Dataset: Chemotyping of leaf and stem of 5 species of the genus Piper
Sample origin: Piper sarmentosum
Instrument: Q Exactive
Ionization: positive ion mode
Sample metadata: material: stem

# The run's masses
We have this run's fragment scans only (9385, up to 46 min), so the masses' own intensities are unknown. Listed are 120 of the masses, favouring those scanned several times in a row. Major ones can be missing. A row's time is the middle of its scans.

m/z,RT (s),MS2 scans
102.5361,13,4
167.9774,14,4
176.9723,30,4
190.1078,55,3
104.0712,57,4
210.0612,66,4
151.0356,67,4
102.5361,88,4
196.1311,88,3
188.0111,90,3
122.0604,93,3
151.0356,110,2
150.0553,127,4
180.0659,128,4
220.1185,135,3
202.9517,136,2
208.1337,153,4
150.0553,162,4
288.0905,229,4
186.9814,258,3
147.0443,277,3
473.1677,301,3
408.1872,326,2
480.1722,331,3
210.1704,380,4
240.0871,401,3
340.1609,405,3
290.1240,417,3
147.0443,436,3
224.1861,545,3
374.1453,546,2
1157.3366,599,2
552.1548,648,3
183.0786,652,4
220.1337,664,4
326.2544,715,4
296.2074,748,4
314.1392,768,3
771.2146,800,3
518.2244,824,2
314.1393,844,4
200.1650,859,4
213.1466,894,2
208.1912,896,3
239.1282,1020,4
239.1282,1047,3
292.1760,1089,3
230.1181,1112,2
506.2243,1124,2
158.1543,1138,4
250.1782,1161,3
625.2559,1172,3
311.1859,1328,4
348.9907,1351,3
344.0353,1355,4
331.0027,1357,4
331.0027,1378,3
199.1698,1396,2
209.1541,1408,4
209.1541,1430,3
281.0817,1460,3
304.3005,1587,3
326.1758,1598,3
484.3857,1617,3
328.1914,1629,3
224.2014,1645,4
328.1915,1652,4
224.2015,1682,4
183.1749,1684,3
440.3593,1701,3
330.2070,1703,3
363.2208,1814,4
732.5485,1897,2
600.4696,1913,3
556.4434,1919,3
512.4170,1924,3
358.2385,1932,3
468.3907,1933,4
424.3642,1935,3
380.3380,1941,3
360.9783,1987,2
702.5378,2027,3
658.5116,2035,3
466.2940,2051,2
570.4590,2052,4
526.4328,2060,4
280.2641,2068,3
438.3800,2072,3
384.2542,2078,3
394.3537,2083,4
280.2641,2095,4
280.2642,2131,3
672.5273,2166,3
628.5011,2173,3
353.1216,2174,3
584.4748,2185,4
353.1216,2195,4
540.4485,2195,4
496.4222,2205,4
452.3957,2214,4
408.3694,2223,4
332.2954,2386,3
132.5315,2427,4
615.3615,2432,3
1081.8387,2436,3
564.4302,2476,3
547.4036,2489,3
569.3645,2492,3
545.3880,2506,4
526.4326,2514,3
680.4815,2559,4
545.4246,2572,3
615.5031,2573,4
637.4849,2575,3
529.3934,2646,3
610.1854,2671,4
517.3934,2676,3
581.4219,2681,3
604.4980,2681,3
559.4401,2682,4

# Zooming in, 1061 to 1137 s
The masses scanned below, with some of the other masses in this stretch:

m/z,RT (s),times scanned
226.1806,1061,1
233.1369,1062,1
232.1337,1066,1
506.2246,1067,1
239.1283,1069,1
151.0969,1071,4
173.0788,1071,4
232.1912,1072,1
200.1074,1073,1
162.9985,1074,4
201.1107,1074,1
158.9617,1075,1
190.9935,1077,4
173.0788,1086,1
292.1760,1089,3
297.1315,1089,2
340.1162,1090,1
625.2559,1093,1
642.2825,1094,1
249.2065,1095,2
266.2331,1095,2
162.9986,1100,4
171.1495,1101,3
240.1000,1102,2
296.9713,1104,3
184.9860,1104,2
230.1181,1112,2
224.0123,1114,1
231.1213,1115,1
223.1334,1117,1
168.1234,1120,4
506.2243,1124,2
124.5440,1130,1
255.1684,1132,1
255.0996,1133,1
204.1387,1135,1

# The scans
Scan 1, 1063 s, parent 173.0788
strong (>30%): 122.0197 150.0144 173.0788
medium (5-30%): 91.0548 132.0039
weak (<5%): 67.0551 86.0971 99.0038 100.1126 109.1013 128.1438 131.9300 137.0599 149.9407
The ion is C6H14NaO4+. Another ion of the same compound would help confirm this. Some main peaks are unassigned, so the spectrum may be mixed.

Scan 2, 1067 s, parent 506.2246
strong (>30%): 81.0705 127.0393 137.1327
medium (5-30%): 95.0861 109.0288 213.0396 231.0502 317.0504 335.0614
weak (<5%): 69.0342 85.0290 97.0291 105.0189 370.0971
Likely formula C22H32O12 ([M+NH4]+, ion C22H36NO12+). Confidence 0.99. Class: Saccharolipids.
Peaks: 81.0705 C6H9+; 95.0861 C7H11+; 109.0288 C6H5O2+; 127.0393 C6H7O3+; 137.1327 C10H17+; 213.0396 C9H9O6+; 231.0502 C9H11O7+; 317.0504 C12H13O10+; 335.0614 C12H15O11+

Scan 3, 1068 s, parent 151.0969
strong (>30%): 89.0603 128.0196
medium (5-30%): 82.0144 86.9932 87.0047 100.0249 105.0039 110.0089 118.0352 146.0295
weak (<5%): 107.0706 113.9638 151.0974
[M+H]+ of C6H14O4, probably Triethylene glycol, OCCOCCOCCO. Confidence 0.80.
Peaks: 89.0603 C4H9O2+ (loss of C2H6O2); 151.0974 C6H15O4+ (precursor)
Ranked candidates for C6H14O4 [M+H]+: Triethylene glycol, OCCOCCOCCO (0.80); other (0.20)

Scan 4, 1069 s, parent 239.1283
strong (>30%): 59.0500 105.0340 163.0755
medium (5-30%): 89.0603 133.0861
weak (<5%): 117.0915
Likely formula C13H18O4 ([M+H]+, ion C13H19O4+). Confidence 0.97.
Peaks: 59.0500 C3H7O+; 89.0603 C4H9O2+; 105.0340 C7H5O+; 117.0915 C6H13O2+; 133.0861 C6H13O3+; 163.0755 C10H11O2+ (loss of C3H8O2)
Ranked candidates for C13H18O4 [M+H]+: 2-[2-(2-methoxyethoxy)ethoxy]-1-phenylethanone, COCCOCCOCC(=O)c1ccccc1 (0.14); 1-(2-hydroxypropoxy)propan-2-yl benzoate, CC(O)COCC(C)OC(=O)c1ccccc1 (0.09); other (0.77)

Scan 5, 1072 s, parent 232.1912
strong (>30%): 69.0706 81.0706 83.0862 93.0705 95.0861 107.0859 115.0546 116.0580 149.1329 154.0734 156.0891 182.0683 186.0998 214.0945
Tentative composition C12H26NO3+. Confidence 0.69.
Peaks: 69.0706 C5H9+; 81.0706 C6H9+; 83.0862 C6H11+; 93.0705 C7H9+; 95.0861 C7H11+; 107.0859 C8H11+; 149.1329 C11H17+

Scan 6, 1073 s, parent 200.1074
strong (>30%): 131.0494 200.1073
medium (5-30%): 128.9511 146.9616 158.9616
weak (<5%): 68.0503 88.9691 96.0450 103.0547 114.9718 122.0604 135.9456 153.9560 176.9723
Tentative composition C13H14NO+. The call may need more than this one scan. Confidence 0.82.
Peaks: 96.0450 C5H6NO+; 103.0547 C8H7+ (loss of C5H7NO); 131.0494 C9H7O+ (loss of C4H7N); 200.1073 C13H14NO+ (precursor)

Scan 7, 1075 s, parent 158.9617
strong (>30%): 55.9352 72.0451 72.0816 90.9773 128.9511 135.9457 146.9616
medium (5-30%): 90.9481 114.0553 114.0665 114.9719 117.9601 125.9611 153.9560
Likely salt cluster ion. Confidence 0.80.

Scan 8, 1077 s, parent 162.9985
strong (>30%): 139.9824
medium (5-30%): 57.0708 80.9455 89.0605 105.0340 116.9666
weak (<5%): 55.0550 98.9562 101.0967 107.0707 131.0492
Likely inorganic or metal-containing ion. Confidence 0.80.

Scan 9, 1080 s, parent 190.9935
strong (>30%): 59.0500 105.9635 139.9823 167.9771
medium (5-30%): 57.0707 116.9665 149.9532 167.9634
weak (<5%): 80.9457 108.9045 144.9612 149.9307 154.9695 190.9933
Likely inorganic or metal-containing ion. Confidence 0.80.

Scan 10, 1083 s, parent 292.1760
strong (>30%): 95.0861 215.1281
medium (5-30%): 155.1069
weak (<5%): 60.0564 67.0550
Likely formula C13H22O6 ([M+NH4]+, ion C13H26NO6+). Confidence 1.00.
Peaks: 95.0861 C7H11+; 155.1069 C9H15O2+; 215.1281 C11H19O4+ (loss of C2H7NO2)

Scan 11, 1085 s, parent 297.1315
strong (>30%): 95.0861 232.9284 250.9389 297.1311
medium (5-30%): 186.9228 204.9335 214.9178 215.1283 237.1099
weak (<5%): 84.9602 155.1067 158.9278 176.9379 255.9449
Comes out with scan 10, and the two masses fit one molecule, C13H22O6, as [M+NH4]+ there and [M+Na]+ here. The ion is then C13H22NaO6+.

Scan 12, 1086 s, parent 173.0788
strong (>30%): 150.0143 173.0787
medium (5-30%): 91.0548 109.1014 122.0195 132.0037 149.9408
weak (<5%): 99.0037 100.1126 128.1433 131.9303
The ion is C6H14NaO4+. Another ion of the same compound would help confirm this. Some main peaks are unassigned, so the spectrum may be mixed.

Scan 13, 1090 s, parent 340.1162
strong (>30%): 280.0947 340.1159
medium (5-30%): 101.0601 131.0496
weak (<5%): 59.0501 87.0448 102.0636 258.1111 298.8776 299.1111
Likely formula C17H19NO5 ([M+Na]+, ion C17H19NNaO5+). Confidence 0.82.
Peaks: 101.0601 C5H9O2+; 131.0496 C9H7O+; 280.0947 C15H15NNaO3+ (loss of C2H4O2); 340.1159 C17H19NNaO5+ (precursor)
Ranked candidates for C17H19NO5 [M+Na]+: Dubinine, COc1c2c(nc3ccccc13)OC(C(C)(O)COC(C)=O)C2 (0.19); CC(=O)OC1CN(C(=O)C=Cc2ccccc2)CC1OC(C)=O (0.08); other (0.73)

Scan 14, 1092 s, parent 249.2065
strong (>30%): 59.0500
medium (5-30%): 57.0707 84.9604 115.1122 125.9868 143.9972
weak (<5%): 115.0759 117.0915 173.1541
The ion is C13H29O4+. Confidence 1.00.
Peaks: 57.0707 C4H9+; 59.0500 C3H7O+; 115.1122 C7H15O+; 173.1541 C10H21O2+ (loss of C3H8O2)

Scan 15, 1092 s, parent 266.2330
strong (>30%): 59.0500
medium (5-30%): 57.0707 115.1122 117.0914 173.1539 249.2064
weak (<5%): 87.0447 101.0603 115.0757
Tentatively Tri(propylene glycol) butyl ether, CCCCOCC(C)OCC(C)OCC(C)O or a related isomer (C13H28O4, [M+NH4]+). Confidence 0.56. Class: Organooxygen compounds.
Peaks: 57.0707 C4H9+; 59.0500 C3H7O+; 115.1122 C7H15O+; 117.0914 C6H13O2+; 173.1539 C10H21O2+; 249.2064 C13H29O4+ (loss of NH3)
Ranked candidates for C13H28O4 [M+NH4]+: Tri(propylene glycol) butyl ether, CCCCOCC(C)OCC(C)OCC(C)O (0.37); 3-[3-(3-butoxypropoxy)propoxy]propan-1-ol, CCCCOCCCOCCCOCCCO (0.14); other (0.49)

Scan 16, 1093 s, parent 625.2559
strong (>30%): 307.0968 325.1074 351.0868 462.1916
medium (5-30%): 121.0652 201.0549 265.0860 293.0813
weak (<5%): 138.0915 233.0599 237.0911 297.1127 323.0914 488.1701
[M+H]+ of C36H36N2O8; probably Grossamide or its isomer, COc1cc(C2Oc3c(OC)cc(C=CC(=O)NCCc4ccc(O)cc4)cc3C2C(=O)NCCc2ccc(O)cc2)ccc1O or a near isomer. Confidence 0.85.
Peaks: 121.0652 C8H9O+; 138.0915 C8H12NO+; 201.0549 C12H9O3+; 265.0860 C17H13O3+; 293.0813 C18H13O4+; 307.0968 C19H15O4+; 325.1074 C19H17O5+; 351.0868 C20H15O6+; 462.1916 C27H28NO6+; 488.1701 C28H26NO7+
Ranked candidates for C36H36N2O8 [M+H]+: Grossamide or its isomer, COc1cc(C2Oc3c(OC)cc(C=CC(=O)NCCc4ccc(O)cc4)cc3C2C(=O)NCCc2ccc(O)cc2)ccc1O (0.18); COc1cc(C=C(C(=O)NCCc2ccc(O)cc2)C(=Cc2ccc(O)c(OC)c2)C(=O)NCCc2ccc(O)cc2)ccc1O (0.05); COc1cc(O)cc(C2Oc3c(OC)cc(C=CC(=O)NCCc4ccc(O)cc4)cc3C2C(=O)NCCc2ccc(O)cc2)c1 (0.03); other (0.74)

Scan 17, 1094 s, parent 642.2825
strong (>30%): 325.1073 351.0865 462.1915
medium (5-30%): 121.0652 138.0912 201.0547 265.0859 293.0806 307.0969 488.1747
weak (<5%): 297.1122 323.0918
Comes out with scan 16, and the two masses fit one molecule, C36H36N2O8, as [M+H]+ there and [M+NH4]+ here. That would make the ion C36H40N3O8+.
Peaks: 121.0652 C8H9O+; 138.0912 C8H12NO+; 201.0547 C12H9O3+; 265.0859 C17H13O3+; 293.0806 C18H13O4+; 307.0969 C19H15O4+; 325.1073 C19H17O5+; 351.0865 C20H15O6+; 462.1915 C27H28NO6+

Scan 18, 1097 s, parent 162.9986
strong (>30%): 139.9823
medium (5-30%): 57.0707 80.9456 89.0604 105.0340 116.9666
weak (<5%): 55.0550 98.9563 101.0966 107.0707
Likely inorganic or metal-containing ion. Confidence 0.80.

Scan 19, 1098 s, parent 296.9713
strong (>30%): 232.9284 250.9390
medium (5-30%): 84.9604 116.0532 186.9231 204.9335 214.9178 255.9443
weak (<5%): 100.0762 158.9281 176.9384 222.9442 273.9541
Likely inorganic or metal-containing ion. Confidence 0.80.

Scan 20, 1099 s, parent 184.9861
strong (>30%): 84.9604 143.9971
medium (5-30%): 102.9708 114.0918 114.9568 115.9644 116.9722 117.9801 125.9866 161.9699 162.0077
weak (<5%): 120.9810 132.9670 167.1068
Likely inorganic or metal-containing ion. Confidence 0.80.

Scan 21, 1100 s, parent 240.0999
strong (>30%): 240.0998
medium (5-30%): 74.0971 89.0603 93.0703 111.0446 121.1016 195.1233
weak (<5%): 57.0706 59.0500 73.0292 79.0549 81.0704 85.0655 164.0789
Small ions: 121.1016 C9H13+, 111.0446 C6H7O2+, 93.0703 C7H9+, 89.0603 C4H9O2+, 81.0704 C6H9+. No confident formula. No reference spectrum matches.

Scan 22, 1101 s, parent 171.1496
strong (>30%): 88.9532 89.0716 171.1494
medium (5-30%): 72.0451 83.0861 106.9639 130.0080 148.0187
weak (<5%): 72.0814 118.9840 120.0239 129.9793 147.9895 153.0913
[M+H]+ of C9H18N2O; best candidate, uncertain: 3-Cyclohexyl-1,1-dimethylurea, CN(C)C(=O)NC1CCCCC1. Confidence 0.52.
Peaks: 72.0451 C3H6NO+ (loss of C6H13N); 72.0814 C4H10N+ (loss of C5H9NO); 83.0861 C6H11+ (loss of C3H8N2O); 89.0716 C3H9N2O+ (loss of C6H10); 171.1494 C9H19N2O+ (precursor)
Ranked candidates for C9H18N2O [M+H]+: 3-Cyclohexyl-1,1-dimethylurea, CN(C)C(=O)NC1CCCCC1 (0.52); other (0.48)

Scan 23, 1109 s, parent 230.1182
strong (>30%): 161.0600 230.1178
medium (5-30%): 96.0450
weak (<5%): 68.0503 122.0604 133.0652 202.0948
Likely formula C14H15NO2 ([M+H]+, ion C14H16NO2+). Confidence 0.95.
Peaks: 68.0503 C4H6N+; 96.0450 C5H6NO+; 122.0604 C7H8NO+; 161.0600 C10H9O2+ (loss of C4H7N); 230.1178 C14H16NO2+ (precursor)
Ranked candidates for C14H15NO2 [M+H]+: COc1ccc(C=CC(=O)N2CC=CC2)cc1 (in silico) (0.10); other (0.90)

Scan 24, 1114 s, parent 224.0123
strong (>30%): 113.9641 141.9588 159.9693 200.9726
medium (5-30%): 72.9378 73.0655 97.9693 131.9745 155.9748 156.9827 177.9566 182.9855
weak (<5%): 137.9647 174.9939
Likely inorganic or metal-containing ion. Confidence 0.80.

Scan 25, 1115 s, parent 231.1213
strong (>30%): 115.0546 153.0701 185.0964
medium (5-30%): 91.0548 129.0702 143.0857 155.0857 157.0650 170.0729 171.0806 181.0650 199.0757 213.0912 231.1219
The ion is C14H16NO2+. The selected precursor is its M+1 isotope peak. Confidence 0.95.

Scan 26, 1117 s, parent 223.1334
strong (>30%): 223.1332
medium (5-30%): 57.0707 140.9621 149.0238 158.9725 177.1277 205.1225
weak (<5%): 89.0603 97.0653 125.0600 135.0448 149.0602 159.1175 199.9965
Likely formula C13H18O3 ([M+H]+, ion C13H19O3+). Confidence 0.92.
Peaks: 57.0707 C4H9+; 97.0653 C6H9O+; 125.0600 C7H9O2+ (loss of C6H10O); 135.0448 C8H7O2+ (loss of C5H12O); 149.0602 C9H9O2+ (loss of C4H10O); 159.1175 C12H15+ (loss of CH2O2 + H2O); 177.1277 C12H17O+ (loss of CH2O2); 205.1225 C13H17O2+ (loss of H2O); 223.1332 C13H19O3+ (precursor)

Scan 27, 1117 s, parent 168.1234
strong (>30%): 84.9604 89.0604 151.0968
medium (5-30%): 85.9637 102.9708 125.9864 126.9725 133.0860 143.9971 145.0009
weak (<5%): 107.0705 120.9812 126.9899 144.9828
Likely formula C6H14O4 ([M+NH4]+, ion C6H18NO4+). Some main peaks are unassigned, so the spectrum may be mixed.

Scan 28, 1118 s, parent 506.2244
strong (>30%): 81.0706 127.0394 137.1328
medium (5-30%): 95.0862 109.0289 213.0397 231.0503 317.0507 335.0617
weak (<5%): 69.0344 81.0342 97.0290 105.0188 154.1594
Likely formula C22H32O12 ([M+NH4]+, ion C22H36NO12+). Confidence 0.99.
Peaks: 81.0706 C6H9+; 95.0862 C7H11+; 105.0188 C3H5O4+; 109.0289 C6H5O2+; 127.0394 C6H7O3+; 137.1328 C10H17+; 213.0397 C9H9O6+; 231.0503 C9H11O7+; 317.0507 C12H13O10+; 335.0617 C12H15O11+

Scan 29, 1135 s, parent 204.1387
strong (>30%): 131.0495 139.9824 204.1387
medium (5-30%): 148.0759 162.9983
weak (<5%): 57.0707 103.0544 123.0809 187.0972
Likely formula C13H17NO ([M+H]+, ion C13H18NO+). Confidence 0.92.
Peaks: 57.0707 C4H9+; 131.0495 C9H7O+ (loss of C4H11N); 148.0759 C9H10NO+ (loss of C4H8); 204.1387 C13H18NO+ (precursor)
Ranked candidates for C13H17NO [M+H]+: CC(C)CNC(=O)C=Cc1ccccc1 (0.22); N-butan-2-yl-3-phenylprop-2-enamide, CCC(C)NC(=O)C=Cc1ccccc1 (0.05); N-butyl-3-phenylprop-2-enamide, CCCCNC(=O)C=Cc1ccccc1 (0.03); other (0.70)

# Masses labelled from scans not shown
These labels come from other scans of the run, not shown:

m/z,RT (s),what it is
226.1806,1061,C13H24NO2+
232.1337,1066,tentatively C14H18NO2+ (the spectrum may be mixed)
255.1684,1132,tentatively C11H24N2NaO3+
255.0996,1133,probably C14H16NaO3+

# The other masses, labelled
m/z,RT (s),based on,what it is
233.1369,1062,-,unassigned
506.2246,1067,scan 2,probably C22H32O12 [M+NH4]+
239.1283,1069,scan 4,probably C13H18O4 [M+H]+
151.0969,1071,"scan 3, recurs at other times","likely Triethylene glycol, C6H14O4 [M+H]+, usually a lab contaminant (perhaps background, or a peak's tail)"
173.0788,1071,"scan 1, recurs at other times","probably C6H14NaO4+ (the spectrum may be mixed) (perhaps background, or a peak's tail)"
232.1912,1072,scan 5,tentatively C12H26NO3+
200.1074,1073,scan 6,tentatively C13H14NO+
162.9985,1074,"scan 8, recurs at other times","probably an inorganic or metal-containing ion (perhaps background, or a peak's tail)"
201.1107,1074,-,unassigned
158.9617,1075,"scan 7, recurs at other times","probably a salt cluster ion (perhaps background, or a peak's tail)"
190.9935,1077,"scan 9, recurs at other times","probably an inorganic or metal-containing ion (perhaps background, or a peak's tail)"
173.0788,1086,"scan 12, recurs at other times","probably C6H14NaO4+ (the spectrum may be mixed) (perhaps background, or a peak's tail)"
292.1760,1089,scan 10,probably C13H22O6 [M+NH4]+
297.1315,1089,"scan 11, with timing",probably [M+Na]+ of the molecule that gives 292.1760 (C13H22O6)
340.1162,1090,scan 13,probably C17H19NO5 [M+Na]+
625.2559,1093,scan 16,"likely Grossamide or its isomer, C36H36N2O8 [M+H]+"
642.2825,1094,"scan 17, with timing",probably [M+NH4]+ of the molecule that gives 625.2559 (likely Grossamide or its isomer)
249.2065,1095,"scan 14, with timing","probably [M+H]+ of the molecule that gives 266.2331 (tentatively Tri(propylene glycol) butyl ether or an isomer), usually a lab contaminant"
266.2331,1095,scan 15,"tentatively Tri(propylene glycol) butyl ether or an isomer, C13H28O4 [M+NH4]+, usually a lab contaminant"
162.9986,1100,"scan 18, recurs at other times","probably an inorganic or metal-containing ion (perhaps background, or a peak's tail)"
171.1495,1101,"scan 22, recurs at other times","tentatively 3-Cyclohexyl-1,1-dimethylurea, C9H18N2O [M+H]+ (perhaps background, or a peak's tail)"
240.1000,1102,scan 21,unassigned
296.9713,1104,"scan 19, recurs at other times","probably an inorganic or metal-containing ion (perhaps background, or a peak's tail)"
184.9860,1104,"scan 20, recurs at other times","probably an inorganic or metal-containing ion (perhaps background, or a peak's tail)"
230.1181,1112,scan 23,probably C14H15NO2 [M+H]+
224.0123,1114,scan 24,probably an inorganic or metal-containing ion
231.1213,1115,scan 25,perhaps an isotope peak of C14H16NO2+
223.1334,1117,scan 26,probably C13H18O3 [M+H]+
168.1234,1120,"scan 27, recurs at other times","probably C6H14O4 [M+NH4]+ (the spectrum may be mixed) (perhaps background, or a peak's tail)"
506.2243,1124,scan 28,probably C22H32O12 [M+NH4]+
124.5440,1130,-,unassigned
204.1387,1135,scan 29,probably C13H17NO [M+H]+

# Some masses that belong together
- At 1089 s, 2 masses probably come from one molecule, C13H22O6: 292.1760 [M+NH4]+ and 297.1315 [M+Na]+.
- At 1093 s, 2 masses probably come from one molecule, likely Grossamide or its isomer (C36H36N2O8): 625.2559 [M+H]+ and 642.2825 [M+NH4]+.
- At 1095 s, 2 masses probably come from one molecule, tentatively Tri(propylene glycol) butyl ether or an isomer (C13H28O4), usually a lab contaminant: 266.2331 [M+NH4]+ and 249.2065 [M+H]+.